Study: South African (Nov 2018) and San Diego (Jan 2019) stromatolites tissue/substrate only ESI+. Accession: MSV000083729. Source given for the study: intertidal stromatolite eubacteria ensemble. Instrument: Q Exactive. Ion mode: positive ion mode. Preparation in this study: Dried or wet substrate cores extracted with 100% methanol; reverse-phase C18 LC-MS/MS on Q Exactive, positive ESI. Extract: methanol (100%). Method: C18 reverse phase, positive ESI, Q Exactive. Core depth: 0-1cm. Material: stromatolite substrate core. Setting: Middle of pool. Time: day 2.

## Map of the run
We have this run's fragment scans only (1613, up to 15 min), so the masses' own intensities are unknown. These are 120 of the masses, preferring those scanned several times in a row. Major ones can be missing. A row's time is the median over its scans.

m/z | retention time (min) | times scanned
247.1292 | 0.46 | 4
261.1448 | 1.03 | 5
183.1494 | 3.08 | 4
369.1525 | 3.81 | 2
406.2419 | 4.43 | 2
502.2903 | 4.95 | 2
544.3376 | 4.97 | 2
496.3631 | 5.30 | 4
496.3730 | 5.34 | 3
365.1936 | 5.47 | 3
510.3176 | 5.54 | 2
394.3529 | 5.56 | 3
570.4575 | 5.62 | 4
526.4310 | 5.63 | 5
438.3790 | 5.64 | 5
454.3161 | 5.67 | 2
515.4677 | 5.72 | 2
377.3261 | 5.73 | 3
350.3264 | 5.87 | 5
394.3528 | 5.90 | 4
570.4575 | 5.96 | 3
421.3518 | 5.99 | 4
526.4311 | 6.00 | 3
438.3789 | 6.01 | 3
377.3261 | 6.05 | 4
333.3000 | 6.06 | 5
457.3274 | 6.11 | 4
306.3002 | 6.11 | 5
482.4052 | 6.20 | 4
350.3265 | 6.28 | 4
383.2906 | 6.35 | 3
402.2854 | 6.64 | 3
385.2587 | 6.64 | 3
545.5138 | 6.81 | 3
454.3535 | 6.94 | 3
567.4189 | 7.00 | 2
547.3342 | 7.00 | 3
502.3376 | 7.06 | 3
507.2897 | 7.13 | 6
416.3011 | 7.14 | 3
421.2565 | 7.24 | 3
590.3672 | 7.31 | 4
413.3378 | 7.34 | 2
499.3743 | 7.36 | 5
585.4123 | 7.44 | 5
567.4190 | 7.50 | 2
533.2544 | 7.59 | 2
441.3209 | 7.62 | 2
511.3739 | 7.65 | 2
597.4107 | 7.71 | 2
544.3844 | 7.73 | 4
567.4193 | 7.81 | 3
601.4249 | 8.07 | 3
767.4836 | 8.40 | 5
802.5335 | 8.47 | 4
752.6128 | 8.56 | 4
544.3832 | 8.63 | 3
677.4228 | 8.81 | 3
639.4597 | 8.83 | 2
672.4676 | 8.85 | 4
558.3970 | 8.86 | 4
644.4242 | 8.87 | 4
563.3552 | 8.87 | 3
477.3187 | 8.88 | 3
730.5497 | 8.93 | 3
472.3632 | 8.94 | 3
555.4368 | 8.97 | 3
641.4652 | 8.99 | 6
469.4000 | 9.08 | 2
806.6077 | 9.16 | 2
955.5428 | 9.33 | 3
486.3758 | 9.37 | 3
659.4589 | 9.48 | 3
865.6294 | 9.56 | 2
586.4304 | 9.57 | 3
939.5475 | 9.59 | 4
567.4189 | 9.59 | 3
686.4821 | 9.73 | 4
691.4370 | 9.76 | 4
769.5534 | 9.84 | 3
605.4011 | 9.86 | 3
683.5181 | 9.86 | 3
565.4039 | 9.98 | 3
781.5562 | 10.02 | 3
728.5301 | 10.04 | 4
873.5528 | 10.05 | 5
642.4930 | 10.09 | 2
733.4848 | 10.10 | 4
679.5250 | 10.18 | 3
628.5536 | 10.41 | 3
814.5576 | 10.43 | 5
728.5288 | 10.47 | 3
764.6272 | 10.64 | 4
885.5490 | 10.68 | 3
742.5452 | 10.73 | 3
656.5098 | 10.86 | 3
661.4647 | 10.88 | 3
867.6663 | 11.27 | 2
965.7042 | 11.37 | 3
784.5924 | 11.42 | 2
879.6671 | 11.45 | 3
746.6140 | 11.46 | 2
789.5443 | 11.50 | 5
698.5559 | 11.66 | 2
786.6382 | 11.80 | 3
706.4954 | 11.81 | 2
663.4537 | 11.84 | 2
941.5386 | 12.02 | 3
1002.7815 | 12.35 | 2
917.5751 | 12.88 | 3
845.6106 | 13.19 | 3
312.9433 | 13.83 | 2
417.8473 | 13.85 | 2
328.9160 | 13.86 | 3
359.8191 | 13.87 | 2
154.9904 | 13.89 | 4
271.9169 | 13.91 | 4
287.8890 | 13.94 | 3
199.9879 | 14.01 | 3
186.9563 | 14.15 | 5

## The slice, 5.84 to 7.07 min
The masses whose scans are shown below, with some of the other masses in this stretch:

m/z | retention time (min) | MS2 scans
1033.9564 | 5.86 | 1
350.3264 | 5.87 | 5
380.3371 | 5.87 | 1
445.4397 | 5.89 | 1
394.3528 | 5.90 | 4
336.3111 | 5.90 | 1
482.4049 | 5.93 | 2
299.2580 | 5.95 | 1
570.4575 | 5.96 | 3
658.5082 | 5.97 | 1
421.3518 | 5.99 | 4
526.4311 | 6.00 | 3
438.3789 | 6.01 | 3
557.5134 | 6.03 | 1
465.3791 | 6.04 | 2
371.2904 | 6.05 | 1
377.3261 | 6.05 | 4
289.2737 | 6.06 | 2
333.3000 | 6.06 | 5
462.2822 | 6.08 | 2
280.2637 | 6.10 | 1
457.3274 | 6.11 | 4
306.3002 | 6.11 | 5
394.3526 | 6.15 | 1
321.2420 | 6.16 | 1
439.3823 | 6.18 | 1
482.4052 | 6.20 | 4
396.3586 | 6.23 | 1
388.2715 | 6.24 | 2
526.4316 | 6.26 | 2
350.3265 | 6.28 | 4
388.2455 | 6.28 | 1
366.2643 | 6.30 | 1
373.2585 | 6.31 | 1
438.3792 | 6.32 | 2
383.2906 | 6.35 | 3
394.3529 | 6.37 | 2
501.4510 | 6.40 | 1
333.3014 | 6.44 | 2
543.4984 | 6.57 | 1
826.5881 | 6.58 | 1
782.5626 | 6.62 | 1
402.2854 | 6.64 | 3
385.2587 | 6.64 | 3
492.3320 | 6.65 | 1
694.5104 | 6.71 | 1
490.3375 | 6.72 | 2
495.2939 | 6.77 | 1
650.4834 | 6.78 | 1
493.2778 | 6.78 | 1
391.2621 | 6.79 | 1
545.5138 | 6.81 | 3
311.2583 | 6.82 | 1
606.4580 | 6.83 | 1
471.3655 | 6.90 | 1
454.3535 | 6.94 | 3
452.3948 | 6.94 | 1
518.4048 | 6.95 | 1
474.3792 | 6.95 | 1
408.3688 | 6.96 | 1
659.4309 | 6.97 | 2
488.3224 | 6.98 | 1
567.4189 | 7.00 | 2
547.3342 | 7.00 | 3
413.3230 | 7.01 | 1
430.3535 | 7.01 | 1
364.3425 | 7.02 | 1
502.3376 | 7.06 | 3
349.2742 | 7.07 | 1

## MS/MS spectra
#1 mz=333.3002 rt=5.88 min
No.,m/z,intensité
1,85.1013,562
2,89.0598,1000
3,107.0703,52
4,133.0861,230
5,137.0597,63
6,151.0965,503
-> The ion is C19H41O4+. Confidence 1.00. Likely class: Organooxygen compounds.
Fragment ions:
  85.1013 C6H13+
  107.0703 C4H11O3+
  151.0965 C6H15O4+

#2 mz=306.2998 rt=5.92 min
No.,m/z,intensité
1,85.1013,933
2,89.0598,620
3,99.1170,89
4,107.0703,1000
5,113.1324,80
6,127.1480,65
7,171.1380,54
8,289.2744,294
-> C17H40NO3+; most likely C17H36O3 as [M+NH4]+. No structure assigned. Confidence 0.94. Likely class: Organooxygen compounds.
Candidates for C17H36O3 [M+NH4]+, with the chance of each:
  2-(2-tridecoxyethoxy)ethanol, CCCCCCCCCCCCCOCCOCCO 0.16
  2-[2-(11-methyldodecoxy)ethoxy]ethanol, CC(C)CCCCCCCCCCOCCOCCO 0.08
  CCC(C)CCCCCCCCCOCCOCCO (in silico) 0.03
  other 0.73
Fragment ions:
  85.1013 C6H13+
  99.1170 C7H15+
  107.0703 C4H11O3+
  113.1324 C8H17+
  127.1480 C9H19+
  289.2744 C17H37O3+ (NH3 lost)

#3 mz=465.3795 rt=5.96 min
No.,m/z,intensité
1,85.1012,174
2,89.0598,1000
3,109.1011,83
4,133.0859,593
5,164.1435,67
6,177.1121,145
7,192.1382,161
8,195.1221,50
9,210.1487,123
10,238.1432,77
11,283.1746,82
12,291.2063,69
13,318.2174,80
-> C25H53O7+; most likely C25H52O7 as [M+H]+. No structure assigned. Confidence 0.94. Likely class: Organooxygen compounds.
Candidates for C25H52O7 [M+H]+, with the chance of each:
  CCCCCCCCCCCCCOCCOCCOCCOCCOCCOCCO 0.18
  CCCCCCCCCCCC(C)OCCOCCOCCOCCOCCOCCO (in silico) 0.09
  other 0.73
Fragment ions:
  85.1012 C6H13+
  109.1011 C8H13+
  195.1221 C8H19O5+
  283.1746 C12H27O7+

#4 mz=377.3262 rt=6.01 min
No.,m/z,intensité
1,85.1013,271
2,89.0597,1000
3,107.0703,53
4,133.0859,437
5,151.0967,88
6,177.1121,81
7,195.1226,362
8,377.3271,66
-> The ion is C21H45O5+. Confidence 1.00. Likely class: Organooxygen compounds.
Fragment ions:
  85.1013 C6H13+
  107.0703 C4H11O3+
  151.0967 C6H15O4+
  195.1226 C8H19O5+
  377.3271 C21H45O5+ (precursor)

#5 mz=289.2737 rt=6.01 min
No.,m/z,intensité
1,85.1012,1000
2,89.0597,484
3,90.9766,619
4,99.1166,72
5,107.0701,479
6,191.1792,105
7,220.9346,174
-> Comes out with scan 2, and together they fit one molecule, C17H36O3, as [M+NH4]+ there and [M+H]+ here. That would make the ion C17H37O3+.
Candidates for C17H36O3 [M+H]+, with the chance of each:
  2-(2-tridecoxyethoxy)ethanol, CCCCCCCCCCCCCOCCOCCO 0.39
  2-[2-(11-methyldodecoxy)ethoxy]ethanol, CC(C)CCCCCCCCCCOCCOCCO 0.04
  CCC(C)CCCCCCCCCOCCOCCO (in silico) 0.03
  other 0.54
Fragment ions:
  85.1012 C6H13+
  99.1166 C7H15+
  107.0701 C4H11O3+
  191.1792 C14H23+

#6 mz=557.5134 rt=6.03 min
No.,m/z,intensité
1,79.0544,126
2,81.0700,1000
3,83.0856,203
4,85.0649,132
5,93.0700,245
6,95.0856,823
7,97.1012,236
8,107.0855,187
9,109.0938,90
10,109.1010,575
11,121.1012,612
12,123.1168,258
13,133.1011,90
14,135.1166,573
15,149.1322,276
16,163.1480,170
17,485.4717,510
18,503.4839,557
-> C34H69O5+; most likely C34H68O5 as [M+H]+. No structure assigned. Confidence 0.97.
Candidates for C34H68O5 [M+H]+, with the chance of each:
  2-[2,2,3,3-tetrakis(2-hydroxyethyl)cyclotetracosyl]ethanol, OCCC1CCCCCCCCCCCCCCCCCCCCCC(CCO)(CCO)C1(CCO)CCO 0.29
  cyclotetratriacontane-1,1,2,2,3-pentol, OC1CCCCCCCCCCCCCCCCCCCCCCCCCCCCCCCC(O)(O)C1(O)O 0.07
  [2,2,3,3-tetrakis(hydroxymethyl)cyclononacosyl]methanol, OCC1CCCCCCCCCCCCCCCCCCCCCCCCCCC(CO)(CO)C1(CO)CO 0.06
  other 0.58
Fragment ions:
  79.0544 C6H7+
  81.0700 C6H9+
  83.0856 C6H11+
  85.0649 C5H9O+
  93.0700 C7H9+
  95.0856 C7H11+
  97.1012 C7H13+
  107.0855 C8H11+
  109.1010 C8H13+
  121.1012 C9H13+
  123.1168 C9H15+
  133.1011 C10H13+
  135.1166 C10H15+
  149.1322 C11H17+
  163.1480 C12H19+
  485.4717 C34H61O+
  503.4839 C34H63O2+ (3 H2O lost)

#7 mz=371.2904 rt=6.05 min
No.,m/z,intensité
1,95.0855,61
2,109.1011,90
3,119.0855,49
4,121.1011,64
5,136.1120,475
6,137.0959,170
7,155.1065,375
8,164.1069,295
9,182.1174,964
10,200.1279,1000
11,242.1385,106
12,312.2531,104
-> The ion is C20H39N2O4+. Confidence 1.00. Likely class: Fatty Acyls.
Fragment ions:
  95.0855 C7H11+
  109.1011 C8H13+
  119.0855 C9H11+
  121.1011 C9H13+
  136.1120 C9H14N+
  137.0959 C9H13O+
  155.1065 C9H15O2+
  164.1069 C10H14NO+
  182.1174 C10H16NO2+
  200.1279 C10H18NO3+
  242.1385 C12H20NO4+
  312.2531 C18H34NO3+ (C2H5NO lost)

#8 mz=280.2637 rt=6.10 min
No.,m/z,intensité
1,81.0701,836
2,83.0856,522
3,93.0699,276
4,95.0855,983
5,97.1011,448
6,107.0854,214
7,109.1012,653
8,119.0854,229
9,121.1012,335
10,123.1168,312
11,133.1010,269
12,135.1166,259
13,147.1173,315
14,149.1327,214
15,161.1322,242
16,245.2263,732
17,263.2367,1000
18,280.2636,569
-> The ion is C18H34NO+. Confidence 0.99. Likely class: Fatty Acyls.
Fragment ions:
  81.0701 C6H9+
  83.0856 C6H11+
  93.0699 C7H9+
  95.0855 C7H11+
  97.1011 C7H13+
  107.0854 C8H11+
  109.1012 C8H13+
  119.0854 C9H11+
  121.1012 C9H13+
  123.1168 C9H15+
  133.1010 C10H13+
  135.1166 C10H15+
  147.1173 C11H15+
  149.1327 C11H17+
  245.2263 C18H29+ (H2O + NH3 lost)
  263.2367 C18H31O+ (NH3 lost)
  280.2636 C18H34NO+ (precursor)

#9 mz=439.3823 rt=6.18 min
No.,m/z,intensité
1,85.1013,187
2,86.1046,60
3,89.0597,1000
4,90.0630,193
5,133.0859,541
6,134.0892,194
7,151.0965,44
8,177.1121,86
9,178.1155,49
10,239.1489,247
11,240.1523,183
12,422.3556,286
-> Ion formula probably C23H52NO6+. What was isolated is the M+1 isotope of that ion. Confidence 0.67.

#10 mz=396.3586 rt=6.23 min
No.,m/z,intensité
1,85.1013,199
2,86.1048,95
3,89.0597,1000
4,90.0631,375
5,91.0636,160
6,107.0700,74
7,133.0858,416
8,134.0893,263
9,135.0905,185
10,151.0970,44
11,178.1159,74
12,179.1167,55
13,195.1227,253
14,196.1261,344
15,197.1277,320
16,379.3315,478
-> Ion formula probably C23H46N3O2+. Confidence 0.51.
Fragment ions:
  85.1013 C6H13+
  197.1277 C10H17N2O2+
  379.3315 C23H43N2O2+ (NH3 lost)

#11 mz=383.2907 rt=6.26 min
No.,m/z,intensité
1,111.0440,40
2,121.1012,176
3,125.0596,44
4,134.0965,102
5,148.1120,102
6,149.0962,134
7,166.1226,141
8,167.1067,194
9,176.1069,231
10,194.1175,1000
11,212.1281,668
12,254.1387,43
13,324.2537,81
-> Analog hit: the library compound | CC(=O)OCCc1ccc(OCC(O)CNC(C)(C)C)cc1 | [M+NH4]+ | delta +56.0626 | +C4H8. Likely C21H35NO4, observed as [M+NH4]+.
Fragment ions:
  111.0440 C6H7O2+
  121.1012 C9H13+
  125.0596 C7H9O2+
  134.0965 C9H12N+
  148.1120 C10H14N+
  149.0962 C10H13O+
  166.1226 C10H16NO+
  167.1067 C10H15O2+
  176.1069 C11H14NO+
  194.1175 C11H16NO2+
  212.1281 C11H18NO3+
  324.2537 C19H34NO3+ (C2H5NO lost)

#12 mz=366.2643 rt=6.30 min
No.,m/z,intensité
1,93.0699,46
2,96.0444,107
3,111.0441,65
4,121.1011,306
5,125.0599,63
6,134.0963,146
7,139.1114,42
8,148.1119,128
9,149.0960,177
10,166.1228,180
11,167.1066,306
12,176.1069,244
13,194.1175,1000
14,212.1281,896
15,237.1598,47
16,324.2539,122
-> Elutes with scan 11, and together they fit one molecule, C21H35NO4, as [M+NH4]+ there and [M+H]+ here. The ion is then C21H36NO4+.
Fragment ions:
  93.0699 C7H9+
  96.0444 C5H6NO+
  111.0441 C6H7O2+
  121.1011 C9H13+
  125.0599 C7H9O2+
  134.0963 C9H12N+
  139.1114 C9H15O+
  148.1119 C10H14N+
  149.0960 C10H13O+
  166.1228 C10H16NO+
  167.1066 C10H15O2+
  176.1069 C11H14NO+
  194.1175 C11H16NO2+
  212.1281 C11H18NO3+
  324.2539 C19H34NO3+ (C2H2O lost)

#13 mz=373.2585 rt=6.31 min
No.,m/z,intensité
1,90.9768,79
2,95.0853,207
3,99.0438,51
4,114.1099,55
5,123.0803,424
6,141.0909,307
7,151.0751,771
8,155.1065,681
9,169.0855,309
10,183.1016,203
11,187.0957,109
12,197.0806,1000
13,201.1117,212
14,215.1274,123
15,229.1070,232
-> C20H37O6+; most likely C20H36O6 as [M+H]+. No structure assigned. Confidence 0.95.
Fragment ions:
  95.0853 C7H11+
  99.0438 C5H7O2+
  123.0803 C8H11O+
  141.0909 C8H13O2+
  151.0751 C9H11O2+
  155.1065 C9H15O2+
  169.0855 C9H13O3+
  183.1016 C10H15O3+
  187.0957 C9H15O4+
  197.0806 C10H13O4+
  201.1117 C10H17O4+
  215.1274 C11H19O4+
  229.1070 C11H17O5+

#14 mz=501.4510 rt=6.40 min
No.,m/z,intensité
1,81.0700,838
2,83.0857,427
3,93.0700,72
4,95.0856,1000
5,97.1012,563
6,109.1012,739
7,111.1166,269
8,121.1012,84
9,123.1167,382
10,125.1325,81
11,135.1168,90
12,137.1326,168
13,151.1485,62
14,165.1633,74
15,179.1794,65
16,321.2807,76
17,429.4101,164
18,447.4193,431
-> C30H61O5+; most likely C30H60O5 as [M+H]+. No structure assigned. Confidence 0.98.
Candidates for C30H60O5 [M+H]+, with the chance of each:
  15,28,30-trihydroxytriacontanoic acid, O=C(O)CCCCCCCCCCCCCC(O)CCCCCCCCCCCCC(O)CCO 0.06
  2-[2,2,3,3-tetrakis(2-hydroxyethyl)cycloicosyl]ethanol, OCCC1CCCCCCCCCCCCCCCCCC(CCO)(CCO)C1(CCO)CCO 0.04
  other 0.90
Fragment ions:
  81.0700 C6H9+
  83.0857 C6H11+
  93.0700 C7H9+
  95.0856 C7H11+
  97.1012 C7H13+
  109.1012 C8H13+
  111.1166 C8H15+
  121.1012 C9H13+
  123.1167 C9H15+
  125.1325 C9H17+
  135.1168 C10H15+
  137.1326 C10H17+
  151.1485 C11H19+
  165.1633 C12H21+
  179.1794 C13H23+
  429.4101 C30H53O+
  447.4193 C30H55O2+ (3 H2O lost)

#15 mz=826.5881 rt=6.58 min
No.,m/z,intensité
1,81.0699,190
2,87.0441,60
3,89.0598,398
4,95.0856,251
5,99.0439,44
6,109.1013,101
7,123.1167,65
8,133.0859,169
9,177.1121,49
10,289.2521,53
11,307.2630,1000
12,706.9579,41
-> C42H84NO14+; most likely C42H80O14 as [M+NH4]+. No structure assigned. Confidence 0.79.
Candidates for C42H80O14 [M+NH4]+, with the chance of each:
  CCCCCC=CCC=CCCCCCCCC(=O)OCCOCCOCCOCCOCCOCCOCCOCCOCCOCCOCCOCCO (in silico) 0.18
  other 0.82
Fragment ions:
  81.0699 C6H9+
  87.0441 C4H7O2+
  89.0598 C4H9O2+
  95.0856 C7H11+
  99.0439 C5H7O2+
  109.1013 C8H13+
  123.1167 C9H15+
  133.0859 C6H13O3+
  177.1121 C8H17O4+
  289.2521 C20H33O+
  307.2630 C20H35O2+

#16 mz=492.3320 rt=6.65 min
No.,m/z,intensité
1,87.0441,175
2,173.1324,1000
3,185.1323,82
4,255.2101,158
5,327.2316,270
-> C28H46NO6+; most likely C28H42O6 as [M+NH4]+. No structure assigned. Confidence 0.98. Likely class: Prenol lipids.
Candidates for C28H42O6 [M+NH4]+, with the chance of each:
  CC(=O)OCCOCCOCCOC(=O)C1(C)CCCC2(C)c3ccc(C(C)C)cc3CCC12 (in silico) 0.21
  other 0.79
Fragment ions:
  87.0441 C4H7O2+
  173.1324 C13H17+
  185.1323 C14H17+
  255.2101 C19H27+
  327.2316 C22H31O2+

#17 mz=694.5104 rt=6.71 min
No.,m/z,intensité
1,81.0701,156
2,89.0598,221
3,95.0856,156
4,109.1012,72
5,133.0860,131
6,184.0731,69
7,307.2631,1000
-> C36H72NO11+; most likely C36H68O11 as [M+NH4]+. No structure assigned. Confidence 0.92. Likely class: Fatty Acyls.
Candidates for C36H68O11 [M+NH4]+, with the chance of each:
  CCCCCC=CCC=CCCCCCCCC(=O)OCCOCCOCCOCCOCCOCCOCCOCCOCCO (in silico) 0.22
  other 0.78
Fragment ions:
  81.0701 C6H9+
  89.0598 C4H9O2+
  95.0856 C7H11+
  109.1012 C8H13+
  133.0860 C6H13O3+
  307.2631 C20H35O2+

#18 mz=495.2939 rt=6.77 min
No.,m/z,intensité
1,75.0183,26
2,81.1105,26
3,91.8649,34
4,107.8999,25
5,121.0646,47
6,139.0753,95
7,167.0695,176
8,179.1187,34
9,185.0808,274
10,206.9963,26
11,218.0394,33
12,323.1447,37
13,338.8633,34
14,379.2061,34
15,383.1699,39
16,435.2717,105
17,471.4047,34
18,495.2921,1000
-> Ion formula probably C25H44NaO8+. This scan alone may not settle the call. Confidence 0.71.
Fragment ions:
  121.0646 C8H9O+
  139.0753 C8H11O2+
  167.0695 C9H11O3+
  185.0808 C9H13O4+
  323.1447 C15H24NaO6+
  383.1699 C17H28NaO8+
  435.2717 C23H40NaO6+ (C2H4O2 lost)
  495.2921 C25H44NaO8+ (precursor)

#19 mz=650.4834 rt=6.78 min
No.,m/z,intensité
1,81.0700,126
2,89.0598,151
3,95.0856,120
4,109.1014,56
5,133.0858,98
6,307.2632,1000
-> C34H68NO10+; most likely C34H64O10 as [M+NH4]+. No structure assigned. Confidence 0.94. Likely class: Fatty Acyls.
Candidates for C34H64O10 [M+NH4]+, with the chance of each:
  CCCCCC=CCC=CCCCCCCCC(=O)OCCOCCOCCOCCOCCOCCOCCOCCO (in silico) 0.19
  other 0.81
Fragment ions:
  81.0700 C6H9+
  95.0856 C7H11+
  109.1014 C8H13+
  307.2632 C20H35O2+

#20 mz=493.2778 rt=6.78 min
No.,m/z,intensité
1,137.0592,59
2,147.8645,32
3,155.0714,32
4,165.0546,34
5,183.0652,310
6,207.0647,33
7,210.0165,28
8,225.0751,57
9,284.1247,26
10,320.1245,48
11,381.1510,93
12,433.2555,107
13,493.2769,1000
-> C25H42NaO8+; most likely C25H42O8 as [M+Na]+. No structure assigned. Confidence 0.72.
Fragment ions:
  137.0592 C8H9O2+
  165.0546 C9H9O3+
  183.0652 C9H11O4+
  207.0647 C11H11O4+
  225.0751 C11H13O5+
  320.1245 C15H21NaO6+•
  381.1510 C17H26NaO8+
  433.2555 C23H38NaO6+ (C2H4O2 lost)
  493.2769 C25H42NaO8+ (precursor)

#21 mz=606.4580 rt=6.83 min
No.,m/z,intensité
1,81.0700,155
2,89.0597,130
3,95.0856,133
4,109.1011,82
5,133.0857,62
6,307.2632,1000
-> C32H64NO9+; most likely C32H60O9 as [M+NH4]+. No structure assigned. Confidence 0.90. Likely class: Fatty Acyls.
Candidates for C32H60O9 [M+NH4]+, with the chance of each:
  CCCCCC=CCC=CCCCCCCCC(=O)OCCOCCOCCOCCOCCOCCOCCO (in silico) 0.18
  other 0.82
Fragment ions:
  81.0700 C6H9+
  95.0856 C7H11+
  109.1011 C8H13+
  307.2632 C20H35O2+

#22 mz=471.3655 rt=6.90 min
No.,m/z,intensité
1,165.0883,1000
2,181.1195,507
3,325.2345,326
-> Ranked ion formulas (unconfirmed): C25H52NaO6+ 0.14.

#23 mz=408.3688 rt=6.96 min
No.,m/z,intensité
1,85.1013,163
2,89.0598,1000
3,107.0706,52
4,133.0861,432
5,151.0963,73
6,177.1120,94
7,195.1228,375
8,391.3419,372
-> [M+NH4]+ of C22H46O5; a weak lead is 2-[2-[2-(2-tetradecoxyethoxy)ethoxy]ethoxy]ethanol, CCCCCCCCCCCCCCOCCOCCOCCOCCO or something close to it. Confidence 0.69. Likely class: Organooxygen compounds.
Fragment ions:
  85.1013 C6H13+
  107.0706 C4H11O3+
  151.0963 C6H15O4+
  195.1228 C8H19O5+
  391.3419 C22H47O5+ (NH3 lost)

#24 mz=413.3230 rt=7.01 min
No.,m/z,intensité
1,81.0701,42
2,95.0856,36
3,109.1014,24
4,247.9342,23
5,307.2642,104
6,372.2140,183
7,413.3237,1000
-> Comes out with scan 23, and together they fit one molecule, C22H46O5, as [M+NH4]+ there and [M+Na]+ here. That would make the ion C22H46NaO5+.

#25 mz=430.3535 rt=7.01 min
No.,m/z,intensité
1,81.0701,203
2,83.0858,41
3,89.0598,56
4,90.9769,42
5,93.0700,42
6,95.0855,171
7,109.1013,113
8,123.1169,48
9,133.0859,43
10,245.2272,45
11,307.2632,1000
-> The ion is C24H48NO5+. Much of the strong signal is not assigned to this ion.

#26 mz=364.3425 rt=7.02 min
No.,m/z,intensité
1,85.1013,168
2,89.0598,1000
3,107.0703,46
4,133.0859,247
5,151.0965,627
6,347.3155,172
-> C20H46NO4+; most likely C20H42O4 as [M+NH4]+. No structure assigned. Confidence 0.98. Likely class: Organooxygen compounds.
Candidates for C20H42O4 [M+NH4]+, with the chance of each:
  2-[2-(2-tetradecoxyethoxy)ethoxy]ethanol, CCCCCCCCCCCCCCOCCOCCOCCO 0.59
  other 0.41
Fragment ions:
  85.1013 C6H13+
  107.0703 C4H11O3+
  151.0965 C6H15O4+
  347.3155 C20H43O4+ (NH3 lost)

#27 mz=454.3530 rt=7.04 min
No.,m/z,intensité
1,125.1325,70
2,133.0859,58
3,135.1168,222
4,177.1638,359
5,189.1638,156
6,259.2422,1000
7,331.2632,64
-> The ion is C26H48NO5+. Confidence 0.96. Likely class: Prenol lipids.
Fragment ions:
  125.1325 C9H17+
  135.1168 C10H15+
  177.1638 C13H21+
  189.1638 C14H21+
  259.2422 C19H31+

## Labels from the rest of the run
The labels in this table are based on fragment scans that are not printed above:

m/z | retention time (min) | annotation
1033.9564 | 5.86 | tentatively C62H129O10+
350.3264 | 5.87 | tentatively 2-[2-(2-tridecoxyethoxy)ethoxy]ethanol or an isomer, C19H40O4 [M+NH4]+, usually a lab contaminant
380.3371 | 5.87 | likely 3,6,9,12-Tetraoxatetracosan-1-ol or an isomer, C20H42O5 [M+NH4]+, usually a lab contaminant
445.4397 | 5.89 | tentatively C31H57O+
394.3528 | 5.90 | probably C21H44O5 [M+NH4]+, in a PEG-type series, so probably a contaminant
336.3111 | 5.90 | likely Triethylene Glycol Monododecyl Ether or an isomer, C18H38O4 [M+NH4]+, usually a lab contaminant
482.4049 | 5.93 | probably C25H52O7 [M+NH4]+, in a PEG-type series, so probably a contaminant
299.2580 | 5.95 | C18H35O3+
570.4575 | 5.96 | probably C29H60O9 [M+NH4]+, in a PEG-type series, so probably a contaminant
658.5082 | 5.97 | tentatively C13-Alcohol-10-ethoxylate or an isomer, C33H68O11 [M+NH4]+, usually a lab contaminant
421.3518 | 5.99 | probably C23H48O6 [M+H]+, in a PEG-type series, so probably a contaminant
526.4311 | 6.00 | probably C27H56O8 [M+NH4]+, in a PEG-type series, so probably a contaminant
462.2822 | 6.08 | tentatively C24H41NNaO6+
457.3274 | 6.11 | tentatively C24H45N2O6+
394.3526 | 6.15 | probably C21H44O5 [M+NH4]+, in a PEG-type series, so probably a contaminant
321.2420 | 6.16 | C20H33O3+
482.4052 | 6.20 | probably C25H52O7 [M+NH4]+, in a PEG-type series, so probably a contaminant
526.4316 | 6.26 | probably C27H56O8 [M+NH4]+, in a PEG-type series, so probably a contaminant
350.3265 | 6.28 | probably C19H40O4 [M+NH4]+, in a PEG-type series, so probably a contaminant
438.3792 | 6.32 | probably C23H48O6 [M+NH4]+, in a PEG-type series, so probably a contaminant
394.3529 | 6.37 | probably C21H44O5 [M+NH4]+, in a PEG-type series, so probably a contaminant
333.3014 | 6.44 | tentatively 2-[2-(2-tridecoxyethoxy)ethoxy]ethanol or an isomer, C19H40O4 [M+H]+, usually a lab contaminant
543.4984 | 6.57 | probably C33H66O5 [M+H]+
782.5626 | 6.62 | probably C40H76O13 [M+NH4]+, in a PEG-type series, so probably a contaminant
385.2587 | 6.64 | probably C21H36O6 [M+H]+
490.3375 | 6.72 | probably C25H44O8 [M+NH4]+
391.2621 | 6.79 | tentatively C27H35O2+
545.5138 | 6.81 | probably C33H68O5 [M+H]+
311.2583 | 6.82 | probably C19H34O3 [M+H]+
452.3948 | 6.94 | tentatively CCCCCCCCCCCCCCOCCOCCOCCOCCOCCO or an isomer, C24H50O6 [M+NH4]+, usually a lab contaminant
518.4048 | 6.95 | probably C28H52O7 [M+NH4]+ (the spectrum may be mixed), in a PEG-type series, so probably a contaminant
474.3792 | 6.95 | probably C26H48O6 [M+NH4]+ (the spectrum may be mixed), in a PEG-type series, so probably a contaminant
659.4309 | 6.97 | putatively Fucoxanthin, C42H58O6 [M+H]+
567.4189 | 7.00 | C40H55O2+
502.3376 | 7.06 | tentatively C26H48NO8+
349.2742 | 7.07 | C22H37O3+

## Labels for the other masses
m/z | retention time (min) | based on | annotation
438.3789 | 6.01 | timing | probably [M+NH4]+ of the molecule that gives 421.3518 (C23H48O6), in a PEG-type series, so probably a contaminant
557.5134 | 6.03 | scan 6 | probably C34H68O5 [M+H]+
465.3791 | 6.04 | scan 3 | probably C25H52O7 [M+H]+, in a PEG-type series, so probably a contaminant
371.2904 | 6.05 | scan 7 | C20H39N2O4+
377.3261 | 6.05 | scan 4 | C21H45O5+, in a PEG-type series, so probably a contaminant
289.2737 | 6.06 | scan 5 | probably C17H36O3 [M+H]+, in a PEG-type series, so probably a contaminant
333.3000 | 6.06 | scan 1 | C19H41O4+, in a PEG-type series, so probably a contaminant
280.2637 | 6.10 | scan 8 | C18H34NO+
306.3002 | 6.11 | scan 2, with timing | probably [M+NH4]+ of the molecule that gives 289.2737 (C17H36O3), in a PEG-type series, so probably a contaminant
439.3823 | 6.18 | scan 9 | perhaps an isotope peak of C23H52NO6+
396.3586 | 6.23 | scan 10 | tentatively C23H46N3O2+
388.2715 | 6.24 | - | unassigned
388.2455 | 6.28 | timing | probably [M+Na]+ of the molecule that gives 383.2906 (C21H35NO4)
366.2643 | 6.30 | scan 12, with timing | probably [M+H]+ of the molecule that gives 383.2906 (C21H35NO4)
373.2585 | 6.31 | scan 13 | probably C20H36O6 [M+H]+
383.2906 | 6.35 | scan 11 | probably C21H35NO4 [M+NH4]+
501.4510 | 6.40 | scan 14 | probably C30H60O5 [M+H]+
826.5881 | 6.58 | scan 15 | probably C42H80O14 [M+NH4]+, in a PEG-type series, so probably a contaminant
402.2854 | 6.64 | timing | probably [M+NH4]+ of the molecule that gives 385.2587 (C21H36O6)
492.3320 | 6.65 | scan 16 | probably C28H42O6 [M+NH4]+
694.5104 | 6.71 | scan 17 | probably C36H68O11 [M+NH4]+, in a PEG-type series, so probably a contaminant
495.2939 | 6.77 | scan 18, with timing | probably [M+Na]+ of the molecule that gives 490.3375 (C25H44O8)
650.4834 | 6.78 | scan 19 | probably C34H64O10 [M+NH4]+, in a PEG-type series, so probably a contaminant
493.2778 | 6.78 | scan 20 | probably C25H42O8 [M+Na]+
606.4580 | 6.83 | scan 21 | probably C32H60O9 [M+NH4]+, in a PEG-type series, so probably a contaminant
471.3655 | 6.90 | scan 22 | unassigned
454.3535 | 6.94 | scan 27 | C26H48NO5+
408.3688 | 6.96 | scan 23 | tentatively 2-[2-[2-(2-tetradecoxyethoxy)ethoxy]ethoxy]ethanol or an isomer, C22H46O5 [M+NH4]+, usually a lab contaminant
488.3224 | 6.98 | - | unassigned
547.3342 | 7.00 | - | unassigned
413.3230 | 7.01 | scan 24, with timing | probably [M+Na]+ of the molecule that gives 408.3688 (C22H46O5), usually a lab contaminant
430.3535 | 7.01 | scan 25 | probably C24H48NO5+ (the spectrum may be mixed), in a PEG-type series, so probably a contaminant
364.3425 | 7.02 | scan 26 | probably C20H42O4 [M+NH4]+

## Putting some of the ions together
- At 5.99 min, 2 masses probably come from one molecule, C23H48O6, in a PEG-type series, so probably a contaminant: 421.3518 [M+H]+ and 438.3789 [M+NH4]+.
- At 6.06 min, 2 masses probably come from one molecule, C17H36O3, in a PEG-type series, so probably a contaminant: 289.2737 [M+H]+ and 306.3002 [M+NH4]+.
- At 6.35 min, 3 masses probably come from one molecule, C21H35NO4: 383.2906 [M+NH4]+, 366.2643 [M+H]+ and 388.2455 [M+Na]+.
- At 6.64 min, 2 masses probably come from one molecule, C21H36O6: 385.2587 [M+H]+ and 402.2854 [M+NH4]+.
- At 6.72 min, 2 masses probably come from one molecule, C25H44O8: 490.3375 [M+NH4]+ and 495.2939 [M+Na]+.
- At 6.96 min, 2 masses probably come from one molecule, tentatively 2-[2-[2-(2-tetradecoxyethoxy)ethoxy]ethoxy]ethanol or an isomer (C22H46O5), usually a lab contaminant: 408.3688 [M+NH4]+ and 413.3230 [M+Na]+.